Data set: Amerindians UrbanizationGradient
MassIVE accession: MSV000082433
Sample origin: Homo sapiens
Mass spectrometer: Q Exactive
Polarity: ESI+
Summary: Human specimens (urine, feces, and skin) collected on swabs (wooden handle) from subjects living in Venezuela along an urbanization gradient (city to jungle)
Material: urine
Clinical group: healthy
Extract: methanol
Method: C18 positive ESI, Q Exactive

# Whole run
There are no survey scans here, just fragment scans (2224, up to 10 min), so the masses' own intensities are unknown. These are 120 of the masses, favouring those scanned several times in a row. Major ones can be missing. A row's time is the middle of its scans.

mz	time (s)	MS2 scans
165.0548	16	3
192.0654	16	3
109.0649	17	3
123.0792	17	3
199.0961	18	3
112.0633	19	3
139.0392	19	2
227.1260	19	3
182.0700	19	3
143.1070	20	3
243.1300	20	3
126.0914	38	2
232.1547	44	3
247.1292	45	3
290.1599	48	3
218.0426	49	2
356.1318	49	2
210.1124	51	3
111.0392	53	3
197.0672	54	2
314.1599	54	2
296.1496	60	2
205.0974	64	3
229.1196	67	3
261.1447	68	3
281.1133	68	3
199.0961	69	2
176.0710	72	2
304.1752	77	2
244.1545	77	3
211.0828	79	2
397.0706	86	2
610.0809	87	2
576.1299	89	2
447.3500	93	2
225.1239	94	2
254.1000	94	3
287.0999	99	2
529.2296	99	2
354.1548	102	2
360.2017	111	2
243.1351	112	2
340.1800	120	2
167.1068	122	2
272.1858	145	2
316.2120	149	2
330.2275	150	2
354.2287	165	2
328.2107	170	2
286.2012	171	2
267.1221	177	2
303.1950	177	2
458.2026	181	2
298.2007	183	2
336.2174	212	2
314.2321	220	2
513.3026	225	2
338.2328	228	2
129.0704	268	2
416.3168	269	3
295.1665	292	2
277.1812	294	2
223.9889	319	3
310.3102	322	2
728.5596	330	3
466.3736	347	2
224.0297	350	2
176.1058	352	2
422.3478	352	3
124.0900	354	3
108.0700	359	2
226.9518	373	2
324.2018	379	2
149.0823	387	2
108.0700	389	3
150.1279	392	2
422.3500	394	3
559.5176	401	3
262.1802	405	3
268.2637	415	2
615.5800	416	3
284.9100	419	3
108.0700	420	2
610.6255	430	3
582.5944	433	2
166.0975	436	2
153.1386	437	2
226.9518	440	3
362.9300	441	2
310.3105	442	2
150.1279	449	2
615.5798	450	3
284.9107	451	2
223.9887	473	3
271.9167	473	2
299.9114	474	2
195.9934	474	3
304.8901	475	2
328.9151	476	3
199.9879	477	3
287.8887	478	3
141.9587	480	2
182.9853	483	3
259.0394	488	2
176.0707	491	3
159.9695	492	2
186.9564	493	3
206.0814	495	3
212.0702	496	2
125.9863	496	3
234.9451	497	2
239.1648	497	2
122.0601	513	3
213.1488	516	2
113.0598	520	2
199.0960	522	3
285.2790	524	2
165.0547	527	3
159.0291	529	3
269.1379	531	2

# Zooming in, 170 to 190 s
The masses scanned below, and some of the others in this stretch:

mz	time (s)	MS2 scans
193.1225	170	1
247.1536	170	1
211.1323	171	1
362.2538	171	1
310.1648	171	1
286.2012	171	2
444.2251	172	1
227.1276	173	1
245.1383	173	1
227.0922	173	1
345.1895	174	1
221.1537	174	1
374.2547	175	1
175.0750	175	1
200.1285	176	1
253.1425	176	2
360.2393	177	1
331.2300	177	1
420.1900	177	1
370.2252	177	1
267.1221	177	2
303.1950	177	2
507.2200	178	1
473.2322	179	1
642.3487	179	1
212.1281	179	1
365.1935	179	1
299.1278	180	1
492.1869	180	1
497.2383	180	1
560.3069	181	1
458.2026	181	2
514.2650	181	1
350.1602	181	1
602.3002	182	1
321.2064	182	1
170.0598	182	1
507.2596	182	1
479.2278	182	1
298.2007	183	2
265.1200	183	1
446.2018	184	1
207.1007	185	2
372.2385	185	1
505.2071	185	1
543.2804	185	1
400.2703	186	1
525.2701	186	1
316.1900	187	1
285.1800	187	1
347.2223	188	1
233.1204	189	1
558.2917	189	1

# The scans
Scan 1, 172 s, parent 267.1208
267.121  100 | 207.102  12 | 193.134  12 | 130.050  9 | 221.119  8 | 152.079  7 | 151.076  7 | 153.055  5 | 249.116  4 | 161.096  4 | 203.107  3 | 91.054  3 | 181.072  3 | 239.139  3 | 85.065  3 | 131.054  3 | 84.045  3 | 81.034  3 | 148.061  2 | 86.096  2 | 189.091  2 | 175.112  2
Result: Small ions: 130.050 C5H8NO3+, 91.054 C7H7+, 86.096 C5H12N+, 85.065 C5H9O+, 84.045 C4H6NO+, 81.034 C5H5O+.

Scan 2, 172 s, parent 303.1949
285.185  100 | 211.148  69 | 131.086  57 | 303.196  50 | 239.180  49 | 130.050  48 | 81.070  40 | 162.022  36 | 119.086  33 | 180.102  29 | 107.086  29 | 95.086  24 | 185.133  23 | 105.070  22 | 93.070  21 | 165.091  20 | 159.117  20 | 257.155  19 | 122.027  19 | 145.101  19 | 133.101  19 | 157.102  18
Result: The ion is C19H27O3+. Confidence 1.00.
Peaks:
- 81.070 = C6H9+
- 93.070 = C7H9+
- 95.086 = C7H11+
- 105.070 = C8H9+ (loss of C11H18O3)
- 107.086 = C8H11+ (loss of C11H16O3)
- 119.086 = C9H11+ (loss of C10H16O3)
- 131.086 = C10H11+ (loss of C9H16O3)
- 133.101 = C10H13+ (loss of C9H14O3)
- 145.101 = C11H13+ (loss of C8H14O3)
- 157.102 = C12H13+ (loss of C7H14O3)
- 159.117 = C12H15+ (loss of C7H12O3)
- 165.091 = C10H13O2+ (loss of C9H14O)
- 185.133 = C14H17+ (loss of C5H10O3)
- 211.148 = C16H19+ (loss of C3H8O3)
- 239.180 = C18H23+ (loss of CH2O2 + H2O)
- 257.155 = C17H21O2+ (loss of C2H6O)
- 285.185 = C19H25O2+ (loss of H2O)
- 303.196 = precursor

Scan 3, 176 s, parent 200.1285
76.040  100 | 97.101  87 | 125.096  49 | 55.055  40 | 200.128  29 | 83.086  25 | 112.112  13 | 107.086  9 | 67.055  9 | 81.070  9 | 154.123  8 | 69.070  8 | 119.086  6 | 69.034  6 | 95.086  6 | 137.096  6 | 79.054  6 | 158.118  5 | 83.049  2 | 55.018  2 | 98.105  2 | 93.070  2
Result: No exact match. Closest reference: *N=CC(=O)O with * = one 8:1 acyl chain ([M+H]+ 198.1125), shifted by +2.0157 (+H2). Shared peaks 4, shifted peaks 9. That gives C10H17NO3 ([M+H]+). The link is tentative.
Peaks:
- 55.018 = C3H3O+ (loss of C7H15NO2)
- 55.055 = C4H7+ (loss of C6H11NO3)
- 67.055 = C5H7+ (loss of C5H11NO3)
- 69.070 = C5H9+ (loss of C5H9NO3)
- 76.040 = C2H6NO2+ (loss of C8H12O)
- 79.054 = C6H7+ (loss of C4H11NO3)
- 81.070 = C6H9+ (loss of C4H9NO3)
- 83.049 = C5H7O+ (loss of C5H11NO2)
- 83.086 = C6H11+ (loss of C4H7NO3)
- 93.070 = C7H9+ (loss of C3H9NO3)
- 95.086 = C7H11+ (loss of C3H7NO3)
- 97.101 = C7H13+ (loss of C3H5NO3)
- 107.086 = C8H11+ (loss of C2H7NO3)
- 125.096 = C8H13O+ (loss of C2H5NO2)
- 154.123 = C9H16NO+ (loss of CH2O2)
- 200.128 = precursor

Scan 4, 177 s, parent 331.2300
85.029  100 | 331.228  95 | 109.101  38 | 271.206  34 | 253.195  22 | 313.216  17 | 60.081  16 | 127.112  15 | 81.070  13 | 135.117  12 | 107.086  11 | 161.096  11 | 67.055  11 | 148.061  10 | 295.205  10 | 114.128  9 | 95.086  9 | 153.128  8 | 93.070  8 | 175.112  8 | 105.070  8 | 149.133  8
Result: Small ions: 114.128 C7H16N+, 109.101 C8H13+, 107.086 C8H11+, 105.070 C8H9+, 95.086 C7H11+, 93.070 C7H9+, 85.029 C4H5O2+, 81.070 C6H9+, 67.055 C5H7+, 60.081 C3H10N+.

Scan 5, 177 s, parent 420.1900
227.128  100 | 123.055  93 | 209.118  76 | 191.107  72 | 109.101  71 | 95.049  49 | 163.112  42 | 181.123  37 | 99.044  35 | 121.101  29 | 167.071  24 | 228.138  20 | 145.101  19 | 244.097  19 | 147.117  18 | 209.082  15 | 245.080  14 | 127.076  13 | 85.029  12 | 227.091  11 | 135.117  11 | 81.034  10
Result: Small ions: 147.117 C11H15+, 145.101 C11H13+, 135.117 C10H15+, 121.101 C9H13+, 109.101 C8H13+, 99.044 C5H7O2+, 85.029 C4H5O2+, 81.034 C5H5O+.

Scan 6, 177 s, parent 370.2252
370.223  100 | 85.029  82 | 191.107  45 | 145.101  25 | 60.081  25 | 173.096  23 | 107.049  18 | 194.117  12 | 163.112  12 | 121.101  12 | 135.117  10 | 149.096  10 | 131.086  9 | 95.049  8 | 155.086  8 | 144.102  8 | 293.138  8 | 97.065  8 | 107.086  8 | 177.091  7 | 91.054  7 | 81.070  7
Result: A weak lead: CAR 12:3;O2, C19H31NO6, [M+H]+. Confidence 0.51.
Peaks:
- 60.081 = C3H10N+
- 81.070 = C6H9+
- 85.029 = C4H5O2+
- 91.054 = C7H7+
- 95.049 = C6H7O+
- 97.065 = C6H9O+
- 107.049 = C7H7O+
- 107.086 = C8H11+
- 121.101 = C9H13+
- 131.086 = C10H11+
- 135.117 = C10H15+
- 144.102 = C7H14NO2+
- 145.101 = C11H13+
- 149.096 = C10H13O+
- 155.086 = C12H11+
- 163.112 = C11H15O+
- 173.096 = C12H13O+
- 177.091 = C11H13O2+ (loss of C8H19NO4)
- 191.107 = C12H15O2+ (loss of C7H17NO4)
- 194.117 = C11H16NO2+ (loss of C8H16O4)
- 293.138 = C16H21O5+
- 370.223 = precursor

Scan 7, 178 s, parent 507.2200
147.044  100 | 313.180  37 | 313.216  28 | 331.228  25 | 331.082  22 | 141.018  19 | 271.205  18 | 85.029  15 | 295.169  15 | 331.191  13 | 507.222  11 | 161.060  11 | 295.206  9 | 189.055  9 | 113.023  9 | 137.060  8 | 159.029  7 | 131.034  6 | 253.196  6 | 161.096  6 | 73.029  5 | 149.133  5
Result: The ion is C26H35O10+. Confidence 0.91.
Peaks:
- 73.029 = C3H5O2+
- 85.029 = C4H5O2+
- 113.023 = C5H5O3+
- 131.034 = C5H7O4+
- 137.060 = C8H9O2+
- 141.018 = C6H5O4+
- 147.044 = C9H7O2+
- 149.133 = C11H17+
- 159.029 = C6H7O5+
- 161.060 = C10H9O2+
- 161.096 = C11H13O+
- 189.055 = C11H9O3+
- 253.196 = C19H25+
- 271.205 = C19H27O+
- 295.169 = C20H23O2+
- 295.206 = C21H27O+
- 313.180 = C20H25O3+ (loss of C6H10O7)
- 313.216 = C21H29O2+ (loss of C5H6O8)
- 331.082 = C17H15O7+ (loss of C9H20O3)
- 331.191 = C20H27O4+ (loss of C6H8O6)
- 331.228 = C21H31O3+ (loss of C5H4O7)
- 507.222 = precursor

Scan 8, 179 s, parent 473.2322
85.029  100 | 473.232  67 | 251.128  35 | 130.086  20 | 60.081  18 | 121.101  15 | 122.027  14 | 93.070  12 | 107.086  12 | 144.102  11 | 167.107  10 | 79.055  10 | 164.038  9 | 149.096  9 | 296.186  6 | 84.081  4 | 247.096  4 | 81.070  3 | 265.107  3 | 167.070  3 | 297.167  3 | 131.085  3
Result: Best ion formula, uncertain: C22H37N2O7S+. Confidence 0.78.
Chance of each structure for C22H36N2O7S [M+H]+:
- CCC=CCC=CC(CC(=O)OC(CC(=O)[O-])C[N+](C)(C)C)SCC(NC(C)=O)C(=O)O (in silico) (0.13)
- other (0.87)
Peaks:
- 60.081 = C3H10N+
- 79.055 = C6H7+
- 85.029 = C4H5O2+
- 93.070 = C7H9+
- 107.086 = C8H11+
- 121.101 = C9H13+
- 122.027 = C3H8NO2S+
- 130.086 = C6H12NO2+
- 144.102 = C7H14NO2+
- 149.096 = C10H13O+
- 164.038 = C5H10NO3S+
- 167.107 = C10H15O2+
- 251.128 = C14H19O4+
- 296.186 = C16H26NO4+ (loss of C6H11NO3S)
- 473.232 = precursor

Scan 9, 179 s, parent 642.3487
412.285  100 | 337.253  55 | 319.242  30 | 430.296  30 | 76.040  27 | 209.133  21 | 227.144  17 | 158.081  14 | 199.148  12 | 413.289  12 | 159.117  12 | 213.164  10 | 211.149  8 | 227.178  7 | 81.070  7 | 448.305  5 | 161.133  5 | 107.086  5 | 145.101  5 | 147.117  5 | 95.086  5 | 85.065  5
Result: [M+H]+ of C32H51NO12; a weak lead is CC(CCC(=O)NCC(=O)O)C1CCC2C3C(O)CC4CC(OC5OC(C(=O)O)C(O)C(O)C5O)CCC4(C)C3CC(O)C12C or something close to it. Confidence 0.52.
Chance of each structure for C32H51NO12 [M+H]+:
- CC(CCC(=O)NCC(=O)O)C1CCC2C3C(O)CC4CC(OC5OC(C(=O)O)C(O)C(O)C5O)CCC4(C)C3CC(O)C12C (0.13)
- CC(CCC(=O)NCC(=O)O)C1CCC2C3CCC4CC(OC5OC(C(=O)O)C(O)C(O)C5O)CC(O)C4(C)C3CC(O)C12C (0.04)
- CC(CCC(=O)NCC(=O)O)C1CCC2C3C(O)CC4CC(O)CCC4(C)C3CC(OC3OC(C(=O)O)C(O)C(O)C3O)C12C (in silico) (0.03)
- other (0.80)
Peaks:
- 76.040 = C2H6NO2+
- 81.070 = C6H9+
- 85.065 = C5H9O+
- 95.086 = C7H11+
- 107.086 = C8H11+
- 145.101 = C11H13+
- 147.117 = C11H15+
- 158.081 = C7H12NO3+
- 159.117 = C12H15+
- 161.133 = C12H17+
- 199.148 = C15H19+
- 209.133 = C16H17+
- 211.149 = C16H19+
- 213.164 = C16H21+
- 227.144 = C16H19O+
- 319.242 = C24H31+
- 337.253 = C24H33O+
- 412.285 = C26H38NO3+
- 430.296 = C26H40NO4+
- 448.305 = C26H42NO5+ (loss of C6H10O7)

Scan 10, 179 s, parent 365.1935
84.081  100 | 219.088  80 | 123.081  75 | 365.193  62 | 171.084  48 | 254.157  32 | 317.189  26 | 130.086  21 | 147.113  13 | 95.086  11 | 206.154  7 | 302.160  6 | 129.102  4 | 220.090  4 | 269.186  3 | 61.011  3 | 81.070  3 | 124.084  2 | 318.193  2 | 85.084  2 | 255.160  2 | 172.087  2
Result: Losses from the precursor: CH4S to 317.189. Small ions: 147.113 C6H15N2O2+, 95.086 C7H11+, 84.081 C5H10N+. Candidate ion formulas, none certain: C16H33N2O3S2+ 0.15.

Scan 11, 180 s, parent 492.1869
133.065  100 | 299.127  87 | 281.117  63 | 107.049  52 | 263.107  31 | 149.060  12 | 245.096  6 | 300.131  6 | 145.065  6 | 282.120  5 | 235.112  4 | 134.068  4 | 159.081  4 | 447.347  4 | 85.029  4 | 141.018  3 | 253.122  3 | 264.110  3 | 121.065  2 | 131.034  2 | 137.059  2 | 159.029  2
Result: [M+NH4]+ of C24H26O10; a weak lead is Enterolactone 3''-glucuronide, O=C1OCC(Cc2cccc(OC3OC(C(=O)O)C(O)C(O)C3O)c2)C1Cc1cccc(O)c1 or something close to it. Confidence 0.52. Class: Lignan glycosides.
Chance of each structure for C24H26O10 [M+NH4]+:
- Enterolactone 3''-glucuronide, O=C1OCC(Cc2cccc(OC3OC(C(=O)O)C(O)C(O)C3O)c2)C1Cc1cccc(O)c1 (0.26)
- Enterolactone 3'-glucuronide, O=C1OCC(Cc2cccc(O)c2)C1Cc1cccc(OC2OC(C(=O)O)C(O)C(O)C2O)c1 (0.24)
- other (0.50)
Peaks:
- 107.049 = C7H7O+
- 133.065 = C9H9O+
- 145.065 = C10H9O+
- 149.060 = C9H9O2+
- 235.112 = C17H15O+
- 245.096 = C18H13O+
- 263.107 = C18H15O2+
- 281.117 = C18H17O3+
- 299.127 = C18H19O4+ (loss of C6H11NO6)

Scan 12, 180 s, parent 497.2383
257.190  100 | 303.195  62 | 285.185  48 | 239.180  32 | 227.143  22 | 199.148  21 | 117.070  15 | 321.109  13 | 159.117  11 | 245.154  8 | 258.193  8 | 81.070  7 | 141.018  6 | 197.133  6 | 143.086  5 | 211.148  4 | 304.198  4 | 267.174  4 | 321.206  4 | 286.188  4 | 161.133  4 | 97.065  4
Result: Likely formula C25H36O10 ([M+H]+, ion C25H37O10+). Confidence 0.87.
Peaks:
- 81.070 = C6H9+
- 117.070 = C9H9+
- 141.018 = C6H5O4+
- 143.086 = C11H11+
- 159.117 = C12H15+
- 197.133 = C15H17+
- 199.148 = C15H19+
- 211.148 = C16H19+
- 227.143 = C16H19O+
- 239.180 = C18H23+
- 245.154 = C16H21O2+
- 257.190 = C18H25O+
- 267.174 = C19H23O+
- 285.185 = C19H25O2+
- 303.195 = C19H27O3+ (loss of C6H10O7)
- 321.206 = C19H29O4+ (loss of C6H8O6)

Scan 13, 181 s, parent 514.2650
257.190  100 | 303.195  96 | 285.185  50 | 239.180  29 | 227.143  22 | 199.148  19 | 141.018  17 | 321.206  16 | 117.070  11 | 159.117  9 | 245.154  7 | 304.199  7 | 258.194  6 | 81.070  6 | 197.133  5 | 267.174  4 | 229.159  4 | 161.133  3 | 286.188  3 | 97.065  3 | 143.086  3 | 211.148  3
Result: Elutes with scan 12, and the two masses fit one molecule, C25H36O10, as [M+H]+ there and [M+NH4]+ here. The ion is then C25H40NO10+.
Peaks:
- 81.070 = C6H9+
- 117.070 = C9H9+
- 141.018 = C6H5O4+
- 159.117 = C12H15+
- 197.133 = C15H17+
- 199.148 = C15H19+
- 227.143 = C16H19O+
- 239.180 = C18H23+
- 245.154 = C16H21O2+
- 257.190 = C18H25O+
- 267.174 = C19H23O+
- 285.185 = C19H25O2+
- 303.195 = C19H27O3+
- 321.206 = C19H29O4+ (loss of C6H11NO6)

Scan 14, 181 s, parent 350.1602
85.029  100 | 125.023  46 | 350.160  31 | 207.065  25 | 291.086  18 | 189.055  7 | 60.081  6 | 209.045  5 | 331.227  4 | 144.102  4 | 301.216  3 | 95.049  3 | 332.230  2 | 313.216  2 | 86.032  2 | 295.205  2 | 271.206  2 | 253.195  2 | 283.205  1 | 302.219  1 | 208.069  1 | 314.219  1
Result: The ion is C18H24NO6+. Confidence 0.99.
Peaks:
- 60.081 = C3H10N+
- 85.029 = C4H5O2+
- 125.023 = C6H5O3+
- 189.055 = C11H9O3+ (loss of C7H15NO3)
- 207.065 = C11H11O4+ (loss of C7H13NO2)
- 209.045 = C10H9O5+ (loss of C8H15NO)
- 291.086 = C15H15O6+ (loss of C3H9N)
- 350.160 = precursor

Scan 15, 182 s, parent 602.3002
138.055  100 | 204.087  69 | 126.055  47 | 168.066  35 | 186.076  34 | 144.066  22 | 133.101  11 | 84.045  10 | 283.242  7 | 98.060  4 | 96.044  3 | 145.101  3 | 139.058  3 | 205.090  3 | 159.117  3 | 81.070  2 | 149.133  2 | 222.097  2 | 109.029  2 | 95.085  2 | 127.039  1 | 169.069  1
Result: Best ion formula, uncertain: C29H48NO10S+. Confidence 0.61.
Peaks:
- 84.045 = C4H6NO+
- 98.060 = C5H8NO+
- 126.055 = C6H8NO2+
- 133.101 = C10H13+
- 138.055 = C7H8NO2+
- 144.066 = C6H10NO3+
- 168.066 = C8H10NO3+
- 186.076 = C8H12NO4+
- 204.087 = C8H14NO5+
- 283.242 = C21H31+

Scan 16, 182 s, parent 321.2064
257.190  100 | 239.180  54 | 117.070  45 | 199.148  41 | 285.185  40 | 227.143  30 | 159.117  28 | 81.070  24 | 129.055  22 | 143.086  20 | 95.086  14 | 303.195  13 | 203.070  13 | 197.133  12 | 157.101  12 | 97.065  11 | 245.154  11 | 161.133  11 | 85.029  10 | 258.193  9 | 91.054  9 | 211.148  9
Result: The ion is C19H29O4+. Confidence 1.00.
Peaks:
- 81.070 = C6H9+
- 85.029 = C4H5O2+
- 91.054 = C7H7+
- 95.086 = C7H11+
- 97.065 = C6H9O+
- 117.070 = C9H9+
- 129.055 = C6H9O3+ (loss of C13H20O)
- 143.086 = C11H11+ (loss of C8H18O4)
- 157.101 = C12H13+ (loss of C7H16O4)
- 159.117 = C12H15+ (loss of C7H14O4)
- 161.133 = C12H17+ (loss of C7H12O4)
- 199.148 = C15H19+ (loss of C4H10O4)
- 211.148 = C16H19+
- 227.143 = C16H19O+
- 239.180 = C18H23+
- 245.154 = C16H21O2+ (loss of C3H8O2)
- 257.190 = C18H25O+ (loss of CH2O2 + H2O)
- 285.185 = C19H25O2+ (loss of 2 H2O)
- 303.195 = C19H27O3+ (loss of H2O)

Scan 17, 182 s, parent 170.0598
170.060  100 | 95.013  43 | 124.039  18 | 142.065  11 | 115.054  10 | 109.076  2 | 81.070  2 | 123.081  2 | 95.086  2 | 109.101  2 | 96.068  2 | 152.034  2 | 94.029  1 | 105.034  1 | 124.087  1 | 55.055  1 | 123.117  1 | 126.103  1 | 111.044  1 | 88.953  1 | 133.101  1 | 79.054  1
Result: The ion is C11H8NO+. A better scan would help confirm this.

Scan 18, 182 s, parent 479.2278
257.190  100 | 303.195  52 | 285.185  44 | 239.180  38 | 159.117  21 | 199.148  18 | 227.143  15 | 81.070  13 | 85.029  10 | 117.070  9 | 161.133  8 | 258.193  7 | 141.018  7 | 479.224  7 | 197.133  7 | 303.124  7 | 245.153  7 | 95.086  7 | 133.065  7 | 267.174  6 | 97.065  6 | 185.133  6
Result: Elutes with scan 12, and together they fit one molecule, C25H36O10, as [M+H]+ there and [M+H-H2O]+ here. That would make the ion C25H35O9+.
Peaks:
- 81.070 = C6H9+
- 85.029 = C4H5O2+
- 95.086 = C7H11+
- 97.065 = C6H9O+
- 117.070 = C9H9+
- 133.065 = C9H9O+
- 141.018 = C6H5O4+
- 159.117 = C12H15+
- 161.133 = C12H17+
- 185.133 = C14H17+
- 197.133 = C15H17+
- 199.148 = C15H19+
- 227.143 = C16H19O+
- 239.180 = C18H23+
- 245.153 = C16H21O2+
- 257.190 = C18H25O+
- 267.174 = C19H23O+
- 285.185 = C19H25O2+ (loss of C6H10O7)
- 303.124 = C17H19O5+ (loss of C8H16O4)
- 303.195 = C19H27O3+ (loss of C6H8O6)
- 479.224 = precursor

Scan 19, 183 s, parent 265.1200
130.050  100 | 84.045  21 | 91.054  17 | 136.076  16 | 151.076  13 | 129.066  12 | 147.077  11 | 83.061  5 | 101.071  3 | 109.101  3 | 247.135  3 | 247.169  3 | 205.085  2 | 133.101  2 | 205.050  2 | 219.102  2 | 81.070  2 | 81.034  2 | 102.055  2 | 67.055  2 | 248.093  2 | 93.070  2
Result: [M+H]+, C13H16N2O4, NC(=O)CCC(NC(=O)Cc1ccccc1)C(=O)O, Phenylacetylglutamine [level 2] No standard was run, so an isomer is possible. Belongs to Carboxylic acids and derivatives.
Peaks:
- 83.061 = C4H7N2+ (loss of C9H10O4)
- 84.045 = C4H6NO+ (loss of C9H11NO3)
- 91.054 = C7H7+ benzyl/tropylium
- 101.071 = C4H9N2O+ (loss of C9H8O3)
- 102.055 = C4H8NO2+ (loss of C9H9NO2)
- 129.066 = C5H9N2O2+ (loss of C8H8O2)
- 130.050 = C5H8NO3+ (loss of C8H9NO)
- 136.076 = C8H10NO+ (loss of C5H7NO3)
- 147.077 = C5H11N2O3+ (loss of C8H6O)
- 248.093 = C13H14NO4+ (loss of NH3)

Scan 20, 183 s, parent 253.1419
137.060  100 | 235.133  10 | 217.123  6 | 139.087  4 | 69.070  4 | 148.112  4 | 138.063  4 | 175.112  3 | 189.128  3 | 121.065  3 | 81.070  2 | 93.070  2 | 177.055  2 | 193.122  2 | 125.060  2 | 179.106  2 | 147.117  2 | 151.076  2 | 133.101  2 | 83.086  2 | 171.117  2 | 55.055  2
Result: Likely formula C14H20O4 ([M+H]+, ion C14H21O4+). Confidence 0.84.
Peaks:
- 69.070 = C5H9+ (loss of C9H12O4)
- 137.060 = C8H9O2+ (loss of C6H12O2)
- 217.123 = C14H17O2+ (loss of 2 H2O)
- 235.133 = C14H19O3+ (loss of H2O)

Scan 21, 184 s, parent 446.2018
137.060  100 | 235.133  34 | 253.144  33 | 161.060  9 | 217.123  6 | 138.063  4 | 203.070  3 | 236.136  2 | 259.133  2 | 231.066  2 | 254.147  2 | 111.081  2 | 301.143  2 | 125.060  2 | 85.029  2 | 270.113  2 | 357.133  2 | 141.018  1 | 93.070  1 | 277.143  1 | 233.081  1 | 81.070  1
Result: Likely formula C20H28O10 ([M+NH4]+, ion C20H32NO10+). Confidence 0.99.
Peaks:
- 137.060 = C8H9O2+
- 161.060 = C10H9O2+
- 217.123 = C14H17O2+
- 235.133 = C14H19O3+
- 253.144 = C14H21O4+ (loss of C6H11NO6)

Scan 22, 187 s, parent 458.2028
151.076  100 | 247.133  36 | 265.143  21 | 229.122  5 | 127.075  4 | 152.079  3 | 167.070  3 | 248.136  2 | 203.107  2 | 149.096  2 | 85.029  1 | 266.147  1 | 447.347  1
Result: Likely formula C21H28O10 ([M+NH4]+, ion C21H32NO10+). Confidence 0.99. Class: Organooxygen compounds.
Chance of each structure for C21H28O10 [M+NH4]+:
- gamma-CEHC glucuronide, Cc1c(OC2OC(C(=O)O)C(O)C(O)C2O)cc2c(c1C)OC(C)(CCC(=O)O)CC2 (0.45)
- other (0.55)
Peaks:
- 151.076 = C9H11O2+
- 229.122 = C15H17O2+
- 247.133 = C15H19O3+
- 265.143 = C15H21O4+ (loss of C6H11NO6)

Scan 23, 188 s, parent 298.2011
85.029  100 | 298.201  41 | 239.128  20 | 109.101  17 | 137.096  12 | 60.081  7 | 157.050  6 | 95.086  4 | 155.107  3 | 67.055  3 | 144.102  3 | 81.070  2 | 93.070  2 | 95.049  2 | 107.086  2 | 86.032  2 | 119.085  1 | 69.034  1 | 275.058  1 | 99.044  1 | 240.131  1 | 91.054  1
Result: Level 3: CAR 9:2 | C16H27NO4 | [M+H]+. Double-bond position and branching are not determined.
Peaks:
- 60.081 = C3H10N+
- 85.029 = C4H5O2+
- 109.101 = C8H13+ (loss of C8H15NO4)
- 137.096 = C9H13O+ (loss of C7H15NO3)
- 157.050 = C7H9O4+ (loss of C9H19N)
- 239.128 = C13H19O4+ (loss of C3H9N)
- 298.201 = precursor

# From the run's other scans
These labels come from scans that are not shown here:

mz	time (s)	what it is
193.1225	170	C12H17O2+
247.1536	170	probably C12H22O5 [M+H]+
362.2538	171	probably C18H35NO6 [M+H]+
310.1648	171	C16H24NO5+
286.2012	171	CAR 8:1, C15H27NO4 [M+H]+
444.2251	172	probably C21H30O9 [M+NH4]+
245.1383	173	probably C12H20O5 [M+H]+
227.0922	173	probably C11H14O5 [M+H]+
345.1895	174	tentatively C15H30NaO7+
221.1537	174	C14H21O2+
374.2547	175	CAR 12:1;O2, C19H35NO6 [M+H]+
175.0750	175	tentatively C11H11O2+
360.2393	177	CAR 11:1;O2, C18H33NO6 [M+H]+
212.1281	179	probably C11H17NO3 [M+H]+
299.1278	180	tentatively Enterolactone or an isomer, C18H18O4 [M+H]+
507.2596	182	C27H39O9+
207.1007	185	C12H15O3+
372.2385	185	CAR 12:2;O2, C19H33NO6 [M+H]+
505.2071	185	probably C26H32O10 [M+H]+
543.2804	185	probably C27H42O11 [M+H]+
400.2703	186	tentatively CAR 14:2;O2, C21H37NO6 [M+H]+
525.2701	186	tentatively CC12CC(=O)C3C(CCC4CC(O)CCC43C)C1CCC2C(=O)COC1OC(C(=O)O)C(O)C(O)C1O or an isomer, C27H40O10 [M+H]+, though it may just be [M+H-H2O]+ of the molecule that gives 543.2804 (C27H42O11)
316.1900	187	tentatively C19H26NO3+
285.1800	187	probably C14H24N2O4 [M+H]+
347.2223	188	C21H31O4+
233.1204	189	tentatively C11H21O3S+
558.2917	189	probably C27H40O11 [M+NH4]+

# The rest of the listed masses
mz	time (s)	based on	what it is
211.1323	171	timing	probably [M+H-2H2O]+ of the molecule that gives 247.1536 (C12H22O5)
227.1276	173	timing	probably [M+H-H2O]+ of the molecule that gives 245.1383 (C12H20O5)
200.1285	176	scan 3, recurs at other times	probably C10H17NO3 [M+H]+ (perhaps background, or a peak's tail)
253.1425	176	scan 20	probably C14H20O4 [M+H]+
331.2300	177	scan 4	no label
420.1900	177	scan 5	no label
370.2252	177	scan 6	tentatively CAR 12:3;O2, C19H31NO6 [M+H]+
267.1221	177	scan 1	no label
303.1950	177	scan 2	C19H27O3+
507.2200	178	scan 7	C26H35O10+
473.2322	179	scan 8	tentatively C22H37N2O7S+
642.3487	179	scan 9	tentatively CC(CCC(=O)NCC(=O)O)C1CCC2C3C(O)CC4CC(OC5OC(C(=O)O)C(O)C(O)C5O)CCC4(C)C3CC(O)C12C or an isomer, C32H51NO12 [M+H]+
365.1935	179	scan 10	no label
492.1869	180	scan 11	tentatively Enterolactone 3''-glucuronide or an isomer, C24H26O10 [M+NH4]+
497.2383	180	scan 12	probably C25H36O10 [M+H]+
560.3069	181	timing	probably [M+NH4]+ of the molecule that gives 543.2804 (C27H42O11)
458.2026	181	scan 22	probably C21H28O10 [M+NH4]+
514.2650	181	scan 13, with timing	probably [M+NH4]+ of the molecule that gives 497.2383 (C25H36O10)
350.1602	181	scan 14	C18H24NO6+
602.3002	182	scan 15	tentatively C29H48NO10S+
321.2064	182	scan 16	C19H29O4+
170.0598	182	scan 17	probably C11H8NO+
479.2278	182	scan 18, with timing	probably [M+H-H2O]+ of the molecule that gives 497.2383 (C25H36O10)
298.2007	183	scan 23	CAR 9:2, C16H27NO4 [M+H]+
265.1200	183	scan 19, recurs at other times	putatively Phenylacetylglutamine, C13H16N2O4 [M+H]+ (perhaps background, or a peak's tail)
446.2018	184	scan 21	probably C20H28O10 [M+NH4]+

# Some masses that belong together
- At 170 s, 2 masses probably come from one molecule, C12H22O5: 247.1536 [M+H]+ and 211.1323 [M+H-2H2O]+.
- At 173 s, 2 masses probably come from one molecule, C12H20O5: 245.1383 [M+H]+ and 227.1276 [M+H-H2O]+.
- At 180 s, 3 masses probably come from one molecule, C25H36O10: 497.2383 [M+H]+, 514.2650 [M+NH4]+ and 479.2278 [M+H-H2O]+.
- At 185 s, 2 masses probably come from one molecule, C27H42O11: 543.2804 [M+H]+ and 560.3069 [M+NH4]+.